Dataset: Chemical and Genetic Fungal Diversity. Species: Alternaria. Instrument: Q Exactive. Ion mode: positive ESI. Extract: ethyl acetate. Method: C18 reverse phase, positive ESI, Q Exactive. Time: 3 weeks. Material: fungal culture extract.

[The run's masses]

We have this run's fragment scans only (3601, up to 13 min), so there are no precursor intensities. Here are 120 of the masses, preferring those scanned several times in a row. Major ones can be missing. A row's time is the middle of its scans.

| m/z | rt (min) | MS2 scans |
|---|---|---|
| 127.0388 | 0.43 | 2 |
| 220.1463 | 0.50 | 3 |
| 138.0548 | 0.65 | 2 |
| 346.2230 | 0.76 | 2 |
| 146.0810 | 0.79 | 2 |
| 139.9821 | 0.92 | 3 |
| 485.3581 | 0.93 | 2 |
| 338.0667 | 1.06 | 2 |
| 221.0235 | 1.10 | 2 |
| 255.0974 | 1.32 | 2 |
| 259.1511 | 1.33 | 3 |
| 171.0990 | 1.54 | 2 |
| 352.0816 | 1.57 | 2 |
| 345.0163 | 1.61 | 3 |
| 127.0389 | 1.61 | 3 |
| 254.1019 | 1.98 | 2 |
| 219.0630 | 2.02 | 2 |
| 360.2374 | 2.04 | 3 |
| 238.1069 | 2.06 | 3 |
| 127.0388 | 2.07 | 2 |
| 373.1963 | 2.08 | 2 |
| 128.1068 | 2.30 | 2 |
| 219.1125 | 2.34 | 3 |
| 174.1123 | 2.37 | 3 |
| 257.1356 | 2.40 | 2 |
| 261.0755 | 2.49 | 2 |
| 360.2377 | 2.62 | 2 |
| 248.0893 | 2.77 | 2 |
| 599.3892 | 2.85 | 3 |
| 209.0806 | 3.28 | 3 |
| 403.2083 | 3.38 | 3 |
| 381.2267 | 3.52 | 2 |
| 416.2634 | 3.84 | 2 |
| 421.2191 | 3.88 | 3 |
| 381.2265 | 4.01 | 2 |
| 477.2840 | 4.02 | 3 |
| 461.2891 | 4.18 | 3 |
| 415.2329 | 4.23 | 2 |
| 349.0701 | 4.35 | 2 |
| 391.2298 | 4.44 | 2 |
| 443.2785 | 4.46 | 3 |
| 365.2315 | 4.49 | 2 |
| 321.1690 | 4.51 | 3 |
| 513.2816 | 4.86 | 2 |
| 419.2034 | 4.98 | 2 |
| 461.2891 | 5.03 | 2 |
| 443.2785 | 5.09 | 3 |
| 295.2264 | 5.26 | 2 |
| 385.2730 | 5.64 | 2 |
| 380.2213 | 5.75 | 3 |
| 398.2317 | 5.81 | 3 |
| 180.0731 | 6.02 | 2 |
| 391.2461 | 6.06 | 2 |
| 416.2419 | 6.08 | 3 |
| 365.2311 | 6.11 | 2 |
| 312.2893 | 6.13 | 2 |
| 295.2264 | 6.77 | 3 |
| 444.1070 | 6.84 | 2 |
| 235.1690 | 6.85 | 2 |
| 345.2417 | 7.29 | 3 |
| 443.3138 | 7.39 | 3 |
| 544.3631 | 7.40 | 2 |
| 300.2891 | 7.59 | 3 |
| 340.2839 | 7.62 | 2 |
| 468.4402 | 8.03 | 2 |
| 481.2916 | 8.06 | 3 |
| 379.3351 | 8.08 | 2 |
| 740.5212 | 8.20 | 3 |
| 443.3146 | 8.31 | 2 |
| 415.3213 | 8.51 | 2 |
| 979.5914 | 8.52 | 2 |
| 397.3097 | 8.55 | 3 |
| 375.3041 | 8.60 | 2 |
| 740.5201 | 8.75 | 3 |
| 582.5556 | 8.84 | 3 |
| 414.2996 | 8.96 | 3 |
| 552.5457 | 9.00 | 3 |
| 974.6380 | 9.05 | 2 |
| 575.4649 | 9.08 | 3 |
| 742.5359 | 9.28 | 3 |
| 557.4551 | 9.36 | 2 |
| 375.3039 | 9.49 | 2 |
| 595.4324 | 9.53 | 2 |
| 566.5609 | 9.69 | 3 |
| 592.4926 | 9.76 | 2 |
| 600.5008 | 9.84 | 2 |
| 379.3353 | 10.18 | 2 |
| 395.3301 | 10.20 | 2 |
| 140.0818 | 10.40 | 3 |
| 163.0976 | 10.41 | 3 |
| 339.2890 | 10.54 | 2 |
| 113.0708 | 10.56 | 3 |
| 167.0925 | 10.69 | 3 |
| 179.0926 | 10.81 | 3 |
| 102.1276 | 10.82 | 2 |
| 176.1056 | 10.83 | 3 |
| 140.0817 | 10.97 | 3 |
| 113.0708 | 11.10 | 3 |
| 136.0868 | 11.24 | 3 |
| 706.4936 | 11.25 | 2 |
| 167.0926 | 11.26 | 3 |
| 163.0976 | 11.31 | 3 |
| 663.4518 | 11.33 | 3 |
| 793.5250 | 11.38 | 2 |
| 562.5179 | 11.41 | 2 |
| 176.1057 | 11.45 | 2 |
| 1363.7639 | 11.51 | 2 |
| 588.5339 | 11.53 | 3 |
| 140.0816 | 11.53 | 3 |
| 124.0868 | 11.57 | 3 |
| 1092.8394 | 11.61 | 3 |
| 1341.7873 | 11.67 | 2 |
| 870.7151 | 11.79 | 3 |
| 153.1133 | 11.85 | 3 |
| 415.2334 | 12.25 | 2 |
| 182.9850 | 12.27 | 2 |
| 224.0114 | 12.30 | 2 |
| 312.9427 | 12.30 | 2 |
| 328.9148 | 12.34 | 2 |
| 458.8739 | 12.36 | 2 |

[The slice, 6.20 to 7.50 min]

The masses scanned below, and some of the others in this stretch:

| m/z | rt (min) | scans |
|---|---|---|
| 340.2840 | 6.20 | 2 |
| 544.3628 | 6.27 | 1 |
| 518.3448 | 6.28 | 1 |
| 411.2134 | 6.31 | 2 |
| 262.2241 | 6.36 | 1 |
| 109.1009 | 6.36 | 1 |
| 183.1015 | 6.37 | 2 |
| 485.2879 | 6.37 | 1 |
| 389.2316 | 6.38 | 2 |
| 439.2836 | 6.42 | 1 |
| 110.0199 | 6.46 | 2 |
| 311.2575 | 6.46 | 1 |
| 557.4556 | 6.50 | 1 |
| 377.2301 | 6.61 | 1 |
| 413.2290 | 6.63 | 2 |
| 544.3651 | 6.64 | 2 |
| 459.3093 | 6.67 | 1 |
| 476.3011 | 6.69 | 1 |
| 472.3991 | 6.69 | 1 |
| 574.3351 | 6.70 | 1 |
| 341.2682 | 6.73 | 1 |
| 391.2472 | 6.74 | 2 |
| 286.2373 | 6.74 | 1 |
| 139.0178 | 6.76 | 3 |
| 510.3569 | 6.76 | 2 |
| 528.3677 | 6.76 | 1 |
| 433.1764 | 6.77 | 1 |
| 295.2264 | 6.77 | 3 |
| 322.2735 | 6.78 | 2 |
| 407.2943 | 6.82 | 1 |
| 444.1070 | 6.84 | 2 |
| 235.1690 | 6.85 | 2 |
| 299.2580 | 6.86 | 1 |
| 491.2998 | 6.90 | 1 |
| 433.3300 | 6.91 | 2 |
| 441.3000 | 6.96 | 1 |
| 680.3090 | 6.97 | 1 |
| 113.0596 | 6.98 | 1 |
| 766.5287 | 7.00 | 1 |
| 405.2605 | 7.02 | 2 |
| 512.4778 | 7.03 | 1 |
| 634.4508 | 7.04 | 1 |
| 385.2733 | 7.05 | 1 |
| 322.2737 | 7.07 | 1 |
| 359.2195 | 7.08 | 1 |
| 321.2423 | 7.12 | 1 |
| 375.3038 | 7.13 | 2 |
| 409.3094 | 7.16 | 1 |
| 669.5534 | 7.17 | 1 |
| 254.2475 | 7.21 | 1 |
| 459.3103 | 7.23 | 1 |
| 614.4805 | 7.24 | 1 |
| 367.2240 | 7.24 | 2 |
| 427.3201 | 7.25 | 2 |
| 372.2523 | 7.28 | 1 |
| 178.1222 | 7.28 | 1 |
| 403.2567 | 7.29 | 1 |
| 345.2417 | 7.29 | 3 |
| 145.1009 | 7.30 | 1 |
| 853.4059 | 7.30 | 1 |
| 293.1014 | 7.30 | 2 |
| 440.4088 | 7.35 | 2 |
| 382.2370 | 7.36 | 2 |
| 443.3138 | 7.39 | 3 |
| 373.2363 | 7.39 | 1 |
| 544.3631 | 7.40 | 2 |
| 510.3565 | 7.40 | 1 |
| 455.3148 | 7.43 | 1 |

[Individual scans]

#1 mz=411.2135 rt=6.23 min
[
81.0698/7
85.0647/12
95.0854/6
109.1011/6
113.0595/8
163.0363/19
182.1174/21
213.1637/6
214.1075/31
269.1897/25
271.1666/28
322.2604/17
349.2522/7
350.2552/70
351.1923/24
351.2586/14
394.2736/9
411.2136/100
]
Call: Ion C23H32NaO5+, likely [M+Na]+ of C23H32O5; structure open.

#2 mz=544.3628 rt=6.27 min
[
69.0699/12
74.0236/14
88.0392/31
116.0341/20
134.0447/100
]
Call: Best ion formula, uncertain: C32H50NO6+. This scan alone may not settle the call. Estimated probability 0.64.
Peaks:
  69.0699 C5H9+
  74.0236 C2H4NO2+
  88.0392 C3H6NO2+
  116.0341 C4H6NO3+
  134.0447 C4H8NO4+

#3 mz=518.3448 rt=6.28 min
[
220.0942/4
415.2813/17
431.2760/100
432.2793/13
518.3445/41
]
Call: Formula candidates: C28H49NNaO6+, score 0.15.

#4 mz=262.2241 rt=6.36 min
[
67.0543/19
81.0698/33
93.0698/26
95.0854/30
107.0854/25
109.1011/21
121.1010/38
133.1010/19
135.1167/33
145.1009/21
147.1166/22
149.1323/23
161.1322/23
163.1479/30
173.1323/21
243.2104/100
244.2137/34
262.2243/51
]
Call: Ion C18H29O+, likely [M+H-H2O]+ of C18H30O2; structure open. What was isolated is the M+1 isotope of that ion. Estimated probability 0.93.

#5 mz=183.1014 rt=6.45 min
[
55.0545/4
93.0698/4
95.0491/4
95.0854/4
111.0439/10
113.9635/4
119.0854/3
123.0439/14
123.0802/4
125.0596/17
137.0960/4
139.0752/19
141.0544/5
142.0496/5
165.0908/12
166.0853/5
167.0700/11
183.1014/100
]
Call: Ion C10H15O3+, likely [M+H]+ of C10H14O3; structure open. Estimated probability 0.87.
Peaks:
  55.0545 C4H7+
  93.0698 C7H9+ (loss of C3H6O3)
  95.0491 C6H7O+ (loss of C4H8O2)
  95.0854 C7H11+ (loss of C3H4O3)
  111.0439 C6H7O2+ (loss of C4H8O)
  119.0854 C9H11+ (loss of CH2O2 + H2O)
  123.0439 C7H7O2+ (loss of C3H8O)
  123.0802 C8H11O+ (loss of C2H4O2)
  125.0596 C7H9O2+ (loss of C3H6O)
  137.0960 C9H13O+ (loss of CH2O2)
  139.0752 C8H11O2+ (loss of C2H4O)
  141.0544 C7H9O3+ (loss of C3H6)
  165.0908 C10H13O2+ (loss of H2O)
  167.0700 C9H11O3+ (loss of CH4)
  183.1014 precursor

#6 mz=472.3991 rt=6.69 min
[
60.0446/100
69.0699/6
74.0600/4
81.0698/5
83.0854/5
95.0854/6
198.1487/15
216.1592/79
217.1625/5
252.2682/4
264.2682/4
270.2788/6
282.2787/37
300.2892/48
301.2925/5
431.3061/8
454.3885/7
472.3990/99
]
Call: Tentatively the lipid Cer 27:1;O4 (C27H53NO5, [M+H]+). Estimated probability 0.68.
Peaks:
  60.0446 C2H6NO+
  69.0699 C5H9+
  74.0600 C3H8NO+
  81.0698 C6H9+
  83.0854 C6H11+
  95.0854 C7H11+
  198.1487 C11H20NO2+
  216.1592 C11H22NO3+
  252.2682 C17H34N+
  264.2682 C18H34N+
  270.2788 C17H36NO+
  282.2787 C18H36NO+
  300.2892 C18H38NO2+
  454.3885 C27H52NO4+ (loss of H2O)
  472.3990 precursor

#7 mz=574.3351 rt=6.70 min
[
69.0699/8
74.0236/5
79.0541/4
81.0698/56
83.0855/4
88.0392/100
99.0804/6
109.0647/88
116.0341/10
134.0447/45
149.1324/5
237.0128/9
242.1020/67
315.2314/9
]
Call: Best ion formula, uncertain: C32H48NO8+. Estimated probability 0.77.
Peaks:
  69.0699 C5H9+
  74.0236 C2H4NO2+
  79.0541 C6H7+
  81.0698 C6H9+
  83.0855 C6H11+
  88.0392 C3H6NO2+
  99.0804 C6H11O+
  109.0647 C7H9O+
  116.0341 C4H6NO3+
  134.0447 C4H8NO4+
  149.1324 C11H17+
  242.1020 C11H16NO5+
  315.2314 C21H31O2+

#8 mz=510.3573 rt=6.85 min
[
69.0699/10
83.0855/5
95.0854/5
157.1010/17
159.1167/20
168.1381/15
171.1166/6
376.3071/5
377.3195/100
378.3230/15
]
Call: Appears at about the same time as scan 6, and the two masses fit one molecule, C27H53NO5, as [M+H]+ there and [M+K]+ here. Going by this scan only: Ion C32H48NO4+, likely [M+H]+ of C32H47NO4; structure open. Estimated probability 0.84.
Peaks:
  69.0699 C5H9+
  83.0855 C6H11+
  95.0854 C7H11+
  157.1010 C12H13+
  159.1167 C12H15+
  168.1381 C10H18NO+
  171.1166 C13H15+
  377.3195 C28H41+

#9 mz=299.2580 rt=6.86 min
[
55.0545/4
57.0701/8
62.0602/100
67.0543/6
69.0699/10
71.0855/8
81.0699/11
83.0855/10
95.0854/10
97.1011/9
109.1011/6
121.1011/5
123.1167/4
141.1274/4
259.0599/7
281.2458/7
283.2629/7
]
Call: Ion formula C18H35O3+; adduct and structure open. This scan alone may not settle the call. Much of the strong signal is not assigned to this ion.

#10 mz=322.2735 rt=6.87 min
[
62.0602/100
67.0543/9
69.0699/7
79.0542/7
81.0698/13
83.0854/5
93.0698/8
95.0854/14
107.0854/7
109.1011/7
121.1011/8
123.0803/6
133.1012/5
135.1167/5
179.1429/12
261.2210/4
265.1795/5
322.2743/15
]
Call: Tentatively the lipid NAE 18:3 (C20H35NO2, [M+H]+). Estimated probability 0.96.
Peaks:
  62.0602 C2H8NO+
  67.0543 C5H7+
  69.0699 C5H9+
  79.0542 C6H7+
  81.0698 C6H9+
  83.0854 C6H11+
  93.0698 C7H9+
  95.0854 C7H11+
  107.0854 C8H11+
  109.1011 C8H13+
  123.0803 C8H11O+
  133.1012 C10H13+
  135.1167 C10H15+
  179.1429 C12H19O+
  261.2210 C18H29O+ (loss of C2H7NO)
  322.2743 precursor

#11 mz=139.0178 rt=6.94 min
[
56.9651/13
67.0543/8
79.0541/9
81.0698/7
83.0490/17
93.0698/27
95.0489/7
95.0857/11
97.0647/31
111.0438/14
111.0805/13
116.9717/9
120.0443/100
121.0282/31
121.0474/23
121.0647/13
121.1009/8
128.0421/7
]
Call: Likely calcium adduct ion: CaC4H7N2O+. This scan alone may not settle the call. Estimated probability 0.77.

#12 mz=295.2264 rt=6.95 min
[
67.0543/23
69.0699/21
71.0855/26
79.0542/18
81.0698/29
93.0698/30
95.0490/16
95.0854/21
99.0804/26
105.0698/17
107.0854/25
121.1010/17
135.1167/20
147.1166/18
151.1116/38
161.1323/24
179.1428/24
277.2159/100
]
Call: Tentatively the lipid FA 18:3;O (C18H30O3, [M+H]+). Estimated probability 0.56.
Peaks:
  67.0543 C5H7+
  69.0699 C5H9+
  71.0855 C5H11+
  79.0542 C6H7+
  81.0698 C6H9+
  93.0698 C7H9+
  95.0490 C6H7O+
  95.0854 C7H11+
  99.0804 C6H11O+
  105.0698 C8H9+
  107.0854 C8H11+
  135.1167 C10H15+
  147.1166 C11H15+
  151.1116 C10H15O+
  161.1323 C12H17+
  179.1428 C12H19O+
  277.2159 C18H29O2+ (loss of H2O)

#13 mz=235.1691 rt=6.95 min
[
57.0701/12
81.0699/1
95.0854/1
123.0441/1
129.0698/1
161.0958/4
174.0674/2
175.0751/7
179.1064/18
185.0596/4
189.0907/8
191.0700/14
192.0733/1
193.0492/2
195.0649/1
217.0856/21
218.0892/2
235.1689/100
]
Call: Ion C15H23O2+, likely [M+H]+ of C15H22O2; structure open.

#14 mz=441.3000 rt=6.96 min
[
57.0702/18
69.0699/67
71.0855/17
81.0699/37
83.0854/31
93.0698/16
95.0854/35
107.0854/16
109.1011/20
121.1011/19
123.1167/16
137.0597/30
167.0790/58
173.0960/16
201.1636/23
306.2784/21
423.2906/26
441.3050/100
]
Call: Mass differences fit H2O to 423.2906. Low-mass fragments fit 137.0597 C8H9O2+, 123.1167 C9H15+, 109.1011 C8H13+, 107.0854 C8H11+, 95.0854 C7H11+, 93.0698 C7H9+, 83.0854 C6H11+, 81.0699 C6H9+, 71.0855 C5H11+, 69.0699 C5H9+, 57.0702 C4H9+.

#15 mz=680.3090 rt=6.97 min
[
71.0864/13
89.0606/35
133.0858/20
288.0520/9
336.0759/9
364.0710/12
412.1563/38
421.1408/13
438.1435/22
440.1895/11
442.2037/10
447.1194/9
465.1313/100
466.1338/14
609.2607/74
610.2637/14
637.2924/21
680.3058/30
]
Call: Low-mass fragments fit 133.0858 C6H13O3+.

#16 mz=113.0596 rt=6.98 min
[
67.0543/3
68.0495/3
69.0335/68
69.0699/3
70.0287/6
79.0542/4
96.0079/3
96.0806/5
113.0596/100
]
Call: [M+H-H2O]+ of C6H10O3; best candidate, uncertain: (Hydroxyethyl)methacrylate, C=C(C)C(=O)OCCO. Estimated probability 0.67.
Ranked candidates for C6H10O3 [M+H-H2O]+:
  0.67 (Hydroxyethyl)methacrylate, C=C(C)C(=O)OCCO
  0.33 none of these
Peaks:
  67.0543 C5H7+ (loss of CH2O2)
  69.0335 C4H5O+ (loss of C2H4O)
  69.0699 C5H9+ (loss of CO2)
  113.0596 precursor

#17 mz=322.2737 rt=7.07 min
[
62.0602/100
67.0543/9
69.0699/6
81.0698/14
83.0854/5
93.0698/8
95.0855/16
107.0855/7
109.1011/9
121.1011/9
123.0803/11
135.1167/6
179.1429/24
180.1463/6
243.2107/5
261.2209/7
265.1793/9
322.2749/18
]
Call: Tentatively the lipid NAE 18:3 (C20H35NO2, [M+H]+). Estimated probability 0.95.
Peaks:
  62.0602 C2H8NO+
  67.0543 C5H7+
  69.0699 C5H9+
  81.0698 C6H9+
  83.0854 C6H11+
  93.0698 C7H9+
  95.0855 C7H11+
  107.0855 C8H11+
  109.1011 C8H13+
  123.0803 C8H11O+
  135.1167 C10H15+
  179.1429 C12H19O+
  243.2107 C18H27+
  261.2209 C18H29O+ (loss of C2H7NO)
  322.2749 precursor

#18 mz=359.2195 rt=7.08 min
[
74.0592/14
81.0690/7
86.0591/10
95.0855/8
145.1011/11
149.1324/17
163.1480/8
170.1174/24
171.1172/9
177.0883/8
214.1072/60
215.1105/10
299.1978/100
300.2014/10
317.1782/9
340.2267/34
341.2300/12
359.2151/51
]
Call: Mass differences fit C2H4O2 to 299.1978. Low-mass fragments fit 170.1174 C9H16NO2+, 163.1480 C12H19+, 149.1324 C11H17+, 145.1011 C11H13+, 95.0855 C7H11+.

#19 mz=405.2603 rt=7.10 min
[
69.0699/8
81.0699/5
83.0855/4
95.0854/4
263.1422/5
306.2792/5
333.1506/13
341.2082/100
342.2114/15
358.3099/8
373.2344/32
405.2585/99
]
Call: Ion C22H38NaO5+, likely [M+Na]+ of C22H38O5; structure open. Estimated probability 0.79.
Ranked candidates for C22H38O5 [M+Na]+:
  0.12 CCCCCC(C=CC1C(OC)CC(=O)C1CCCCCCC(=O)O)OC
  0.88 none of these
Peaks:
  69.0699 C5H9+
  81.0699 C6H9+
  83.0855 C6H11+
  95.0854 C7H11+
  373.2344 C21H34NaO4+ (loss of CH4O)
  405.2585 precursor

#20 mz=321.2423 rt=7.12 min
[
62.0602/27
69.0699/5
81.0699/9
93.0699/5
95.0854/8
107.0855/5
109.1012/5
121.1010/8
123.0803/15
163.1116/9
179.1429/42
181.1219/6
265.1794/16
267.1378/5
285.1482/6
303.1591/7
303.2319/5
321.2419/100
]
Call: Ion C20H33O3+, likely [M+H]+ of C20H32O3; structure open. Estimated probability 0.80.
Peaks:
  69.0699 C5H9+
  81.0699 C6H9+
  93.0699 C7H9+
  95.0854 C7H11+
  107.0855 C8H11+
  109.1012 C8H13+
  123.0803 C8H11O+
  163.1116 C11H15O+
  179.1429 C12H19O+
  181.1219 C11H17O2+
  265.1794 C16H25O3+ (loss of C4H8)
  303.2319 C20H31O2+ (loss of H2O)
  321.2419 precursor

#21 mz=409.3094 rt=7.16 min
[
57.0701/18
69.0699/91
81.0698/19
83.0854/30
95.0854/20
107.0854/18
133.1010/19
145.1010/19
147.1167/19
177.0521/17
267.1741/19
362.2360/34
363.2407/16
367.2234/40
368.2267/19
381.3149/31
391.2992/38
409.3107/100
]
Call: Best ion formula, uncertain: C28H41O2+. Estimated probability 0.81.
Peaks:
  57.0701 C4H9+
  69.0699 C5H9+
  81.0698 C6H9+
  83.0854 C6H11+
  95.0854 C7H11+
  107.0854 C8H11+
  133.1010 C10H13+
  145.1010 C11H13+
  147.1167 C11H15+
  267.1741 C19H23O+
  381.3149 C27H41O+ (loss of CO)
  391.2992 C28H39O+ (loss of H2O)
  409.3107 precursor

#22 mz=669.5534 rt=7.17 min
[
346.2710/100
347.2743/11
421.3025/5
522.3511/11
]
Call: Best ion formula, uncertain: C40H74N2NaO4+. Estimated probability 0.72.
Peaks:
  346.2710 C20H37NNaO2+
  421.3025 C22H42N2NaO4+

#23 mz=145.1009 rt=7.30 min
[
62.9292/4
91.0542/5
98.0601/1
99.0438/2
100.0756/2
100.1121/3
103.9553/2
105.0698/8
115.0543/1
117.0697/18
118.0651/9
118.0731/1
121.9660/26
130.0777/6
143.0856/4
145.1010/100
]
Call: Ion formula C11H13+; adduct and structure open.

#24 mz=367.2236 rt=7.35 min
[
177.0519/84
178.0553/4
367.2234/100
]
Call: Best ion formula, uncertain: C22H32NaO3+. Estimated probability 0.81. Likely class: Prenol lipids.
Ranked candidates for C22H32O3 [M+Na]+:
  0.19 Tricycloalternarene 4a, COC1CCC(=O)C2=C1OC1(C)CC=C(C(C)CCC=C(C)C)C1C2
  0.16 Tricycloalternarene 4b, COC1CCC2=C(CC3C(C(C)CCC=C(C)C)=CCC3(C)O2)C1=O
  0.65 none of these
Peaks:
  177.0519 C8H10NaO3+
  367.2234 precursor

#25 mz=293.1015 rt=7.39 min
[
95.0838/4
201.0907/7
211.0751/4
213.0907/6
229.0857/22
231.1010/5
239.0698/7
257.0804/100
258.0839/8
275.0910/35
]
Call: C15H16O6, seen as [M+H]+. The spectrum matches Altenuene, COc1cc(O)c2c(c1)C1=CC(O)C(O)CC1(C)OC2=O (MSI level 2).
Peaks:
  201.0907 C13H13O2+ (loss of C2H4O4)
  211.0751 C14H11O2+
  213.0907 C14H13O2+ (loss of CH4O4)
  229.0857 C14H13O3+ (loss of CH2O2 + H2O)
  231.1010 C14H15O3+ (loss of CH2O3)
  239.0698 C15H11O3+ (loss of 3 H2O)
  257.0804 C15H13O4+ (loss of 2 H2O)
  275.0910 C15H15O5+ (loss of H2O)

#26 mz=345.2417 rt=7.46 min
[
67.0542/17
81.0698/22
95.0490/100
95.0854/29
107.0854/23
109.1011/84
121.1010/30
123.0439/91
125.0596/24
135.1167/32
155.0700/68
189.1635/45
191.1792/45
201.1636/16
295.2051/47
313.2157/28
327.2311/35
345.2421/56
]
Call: Ion formula C22H33O3+; adduct and structure open. Estimated probability 1.00. Likely class: Prenol lipids.
Peaks:
  67.0542 C5H7+
  81.0698 C6H9+
  95.0490 C6H7O+
  95.0854 C7H11+
  107.0854 C8H11+
  109.1011 C8H13+
  123.0439 C7H7O2+
  125.0596 C7H9O2+
  135.1167 C10H15+
  155.0700 C8H11O3+
  189.1635 C14H21+
  191.1792 C14H23+
  201.1636 C15H21+
  295.2051 C21H27O+
  313.2157 C21H29O2+ (loss of CH4O)
  327.2311 C22H31O2+ (loss of H2O)
  345.2421 precursor

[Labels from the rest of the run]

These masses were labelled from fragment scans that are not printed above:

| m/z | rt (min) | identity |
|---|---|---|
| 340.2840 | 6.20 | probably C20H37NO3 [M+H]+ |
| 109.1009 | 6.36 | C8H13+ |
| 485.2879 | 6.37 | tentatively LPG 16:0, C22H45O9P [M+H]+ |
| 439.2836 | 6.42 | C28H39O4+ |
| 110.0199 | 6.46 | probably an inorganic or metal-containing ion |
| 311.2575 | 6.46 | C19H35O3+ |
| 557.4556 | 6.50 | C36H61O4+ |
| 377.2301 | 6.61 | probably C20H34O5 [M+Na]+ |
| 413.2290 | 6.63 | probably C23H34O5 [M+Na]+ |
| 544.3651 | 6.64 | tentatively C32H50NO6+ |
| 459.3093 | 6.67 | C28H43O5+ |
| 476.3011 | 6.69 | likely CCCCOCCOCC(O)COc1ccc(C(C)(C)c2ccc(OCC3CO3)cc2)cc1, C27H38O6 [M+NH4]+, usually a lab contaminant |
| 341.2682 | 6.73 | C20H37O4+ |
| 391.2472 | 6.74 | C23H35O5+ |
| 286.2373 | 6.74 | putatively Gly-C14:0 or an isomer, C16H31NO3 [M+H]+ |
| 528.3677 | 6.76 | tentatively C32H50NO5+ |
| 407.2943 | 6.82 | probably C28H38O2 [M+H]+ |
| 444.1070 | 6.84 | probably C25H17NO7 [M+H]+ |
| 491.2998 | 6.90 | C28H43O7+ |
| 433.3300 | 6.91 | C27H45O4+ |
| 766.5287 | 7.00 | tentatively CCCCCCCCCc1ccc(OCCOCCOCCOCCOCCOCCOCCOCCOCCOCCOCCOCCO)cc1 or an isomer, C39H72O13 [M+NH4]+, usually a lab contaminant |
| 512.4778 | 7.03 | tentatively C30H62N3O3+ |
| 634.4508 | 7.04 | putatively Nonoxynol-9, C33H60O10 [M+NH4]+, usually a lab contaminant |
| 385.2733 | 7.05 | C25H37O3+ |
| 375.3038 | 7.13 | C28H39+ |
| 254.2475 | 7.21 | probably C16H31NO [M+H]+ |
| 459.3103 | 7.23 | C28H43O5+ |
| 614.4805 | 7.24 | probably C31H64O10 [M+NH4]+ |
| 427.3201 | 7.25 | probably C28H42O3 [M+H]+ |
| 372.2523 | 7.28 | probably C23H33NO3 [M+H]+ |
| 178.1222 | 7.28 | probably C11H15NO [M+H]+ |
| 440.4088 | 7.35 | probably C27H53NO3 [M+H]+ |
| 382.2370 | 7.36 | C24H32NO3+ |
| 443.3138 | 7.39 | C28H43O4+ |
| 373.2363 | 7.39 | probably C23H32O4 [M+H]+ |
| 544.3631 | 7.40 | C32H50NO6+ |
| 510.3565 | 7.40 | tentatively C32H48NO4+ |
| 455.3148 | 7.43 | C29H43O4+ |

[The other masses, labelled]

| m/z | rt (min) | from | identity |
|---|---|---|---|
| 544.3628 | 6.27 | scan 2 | tentatively C32H50NO6+ |
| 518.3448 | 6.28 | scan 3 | unlabelled |
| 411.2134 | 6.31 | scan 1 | probably C23H32O5 [M+Na]+ |
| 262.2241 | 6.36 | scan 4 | perhaps an isotope peak of C18H29O+ |
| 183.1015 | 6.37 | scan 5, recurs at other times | probably C10H14O3 [M+H]+ (perhaps background, or a peak's tail) |
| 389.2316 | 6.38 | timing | probably [M+H]+ of the molecule that gives 411.2134 (C23H32O5) |
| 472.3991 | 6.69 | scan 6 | tentatively Cer 27:1;O4, C27H53NO5 [M+H]+ |
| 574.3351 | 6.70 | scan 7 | tentatively C32H48NO8+ |
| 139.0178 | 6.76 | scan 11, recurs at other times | probably a calcium adduct ion (perhaps background, or a peak's tail) |
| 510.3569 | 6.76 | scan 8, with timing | probably C32H47NO4 [M+H]+, though it may just be [M+K]+ of the molecule that gives 472.3991 (tentatively Cer 27:1;O4) |
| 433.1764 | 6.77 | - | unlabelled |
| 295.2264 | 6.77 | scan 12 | tentatively FA 18:3;O, C18H30O3 [M+H]+ |
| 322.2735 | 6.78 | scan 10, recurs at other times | tentatively NAE 18:3, C20H35NO2 [M+H]+ (perhaps background, or a peak's tail) |
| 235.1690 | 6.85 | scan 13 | probably C15H22O2 [M+H]+ |
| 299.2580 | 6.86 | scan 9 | probably C18H35O3+ (the spectrum may be mixed) |
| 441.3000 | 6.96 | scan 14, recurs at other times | unlabelled (perhaps background, or a peak's tail) |
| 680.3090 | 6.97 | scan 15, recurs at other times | unlabelled (perhaps background, or a peak's tail) |
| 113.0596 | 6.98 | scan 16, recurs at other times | tentatively (Hydroxyethyl)methacrylate, C6H10O3 [M+H-H2O]+, usually a lab contaminant (perhaps background, or a peak's tail) |
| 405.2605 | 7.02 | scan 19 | probably C22H38O5 [M+Na]+ |
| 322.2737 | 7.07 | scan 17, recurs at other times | tentatively NAE 18:3, C20H35NO2 [M+H]+ (perhaps background, or a peak's tail) |
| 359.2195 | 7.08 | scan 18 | unlabelled |
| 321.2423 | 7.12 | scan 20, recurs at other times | probably C20H32O3 [M+H]+ (perhaps background, or a peak's tail) |
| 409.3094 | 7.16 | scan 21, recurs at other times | tentatively C28H41O2+ (perhaps background, or a peak's tail) |
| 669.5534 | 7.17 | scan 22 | tentatively C40H74N2NaO4+ |
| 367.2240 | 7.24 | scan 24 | tentatively C22H32NaO3+ |
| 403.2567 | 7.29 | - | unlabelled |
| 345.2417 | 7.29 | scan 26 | C22H33O3+ |
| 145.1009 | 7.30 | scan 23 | probably C11H13+ |
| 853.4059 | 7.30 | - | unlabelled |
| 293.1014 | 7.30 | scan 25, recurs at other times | putatively Altenuene, C15H16O6 [M+H]+ (perhaps background, or a peak's tail) |

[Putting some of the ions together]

- At 6.31 min, 2 masses probably come from one molecule, C23H32O5: 411.2134 [M+Na]+ and 389.2316 [M+H]+.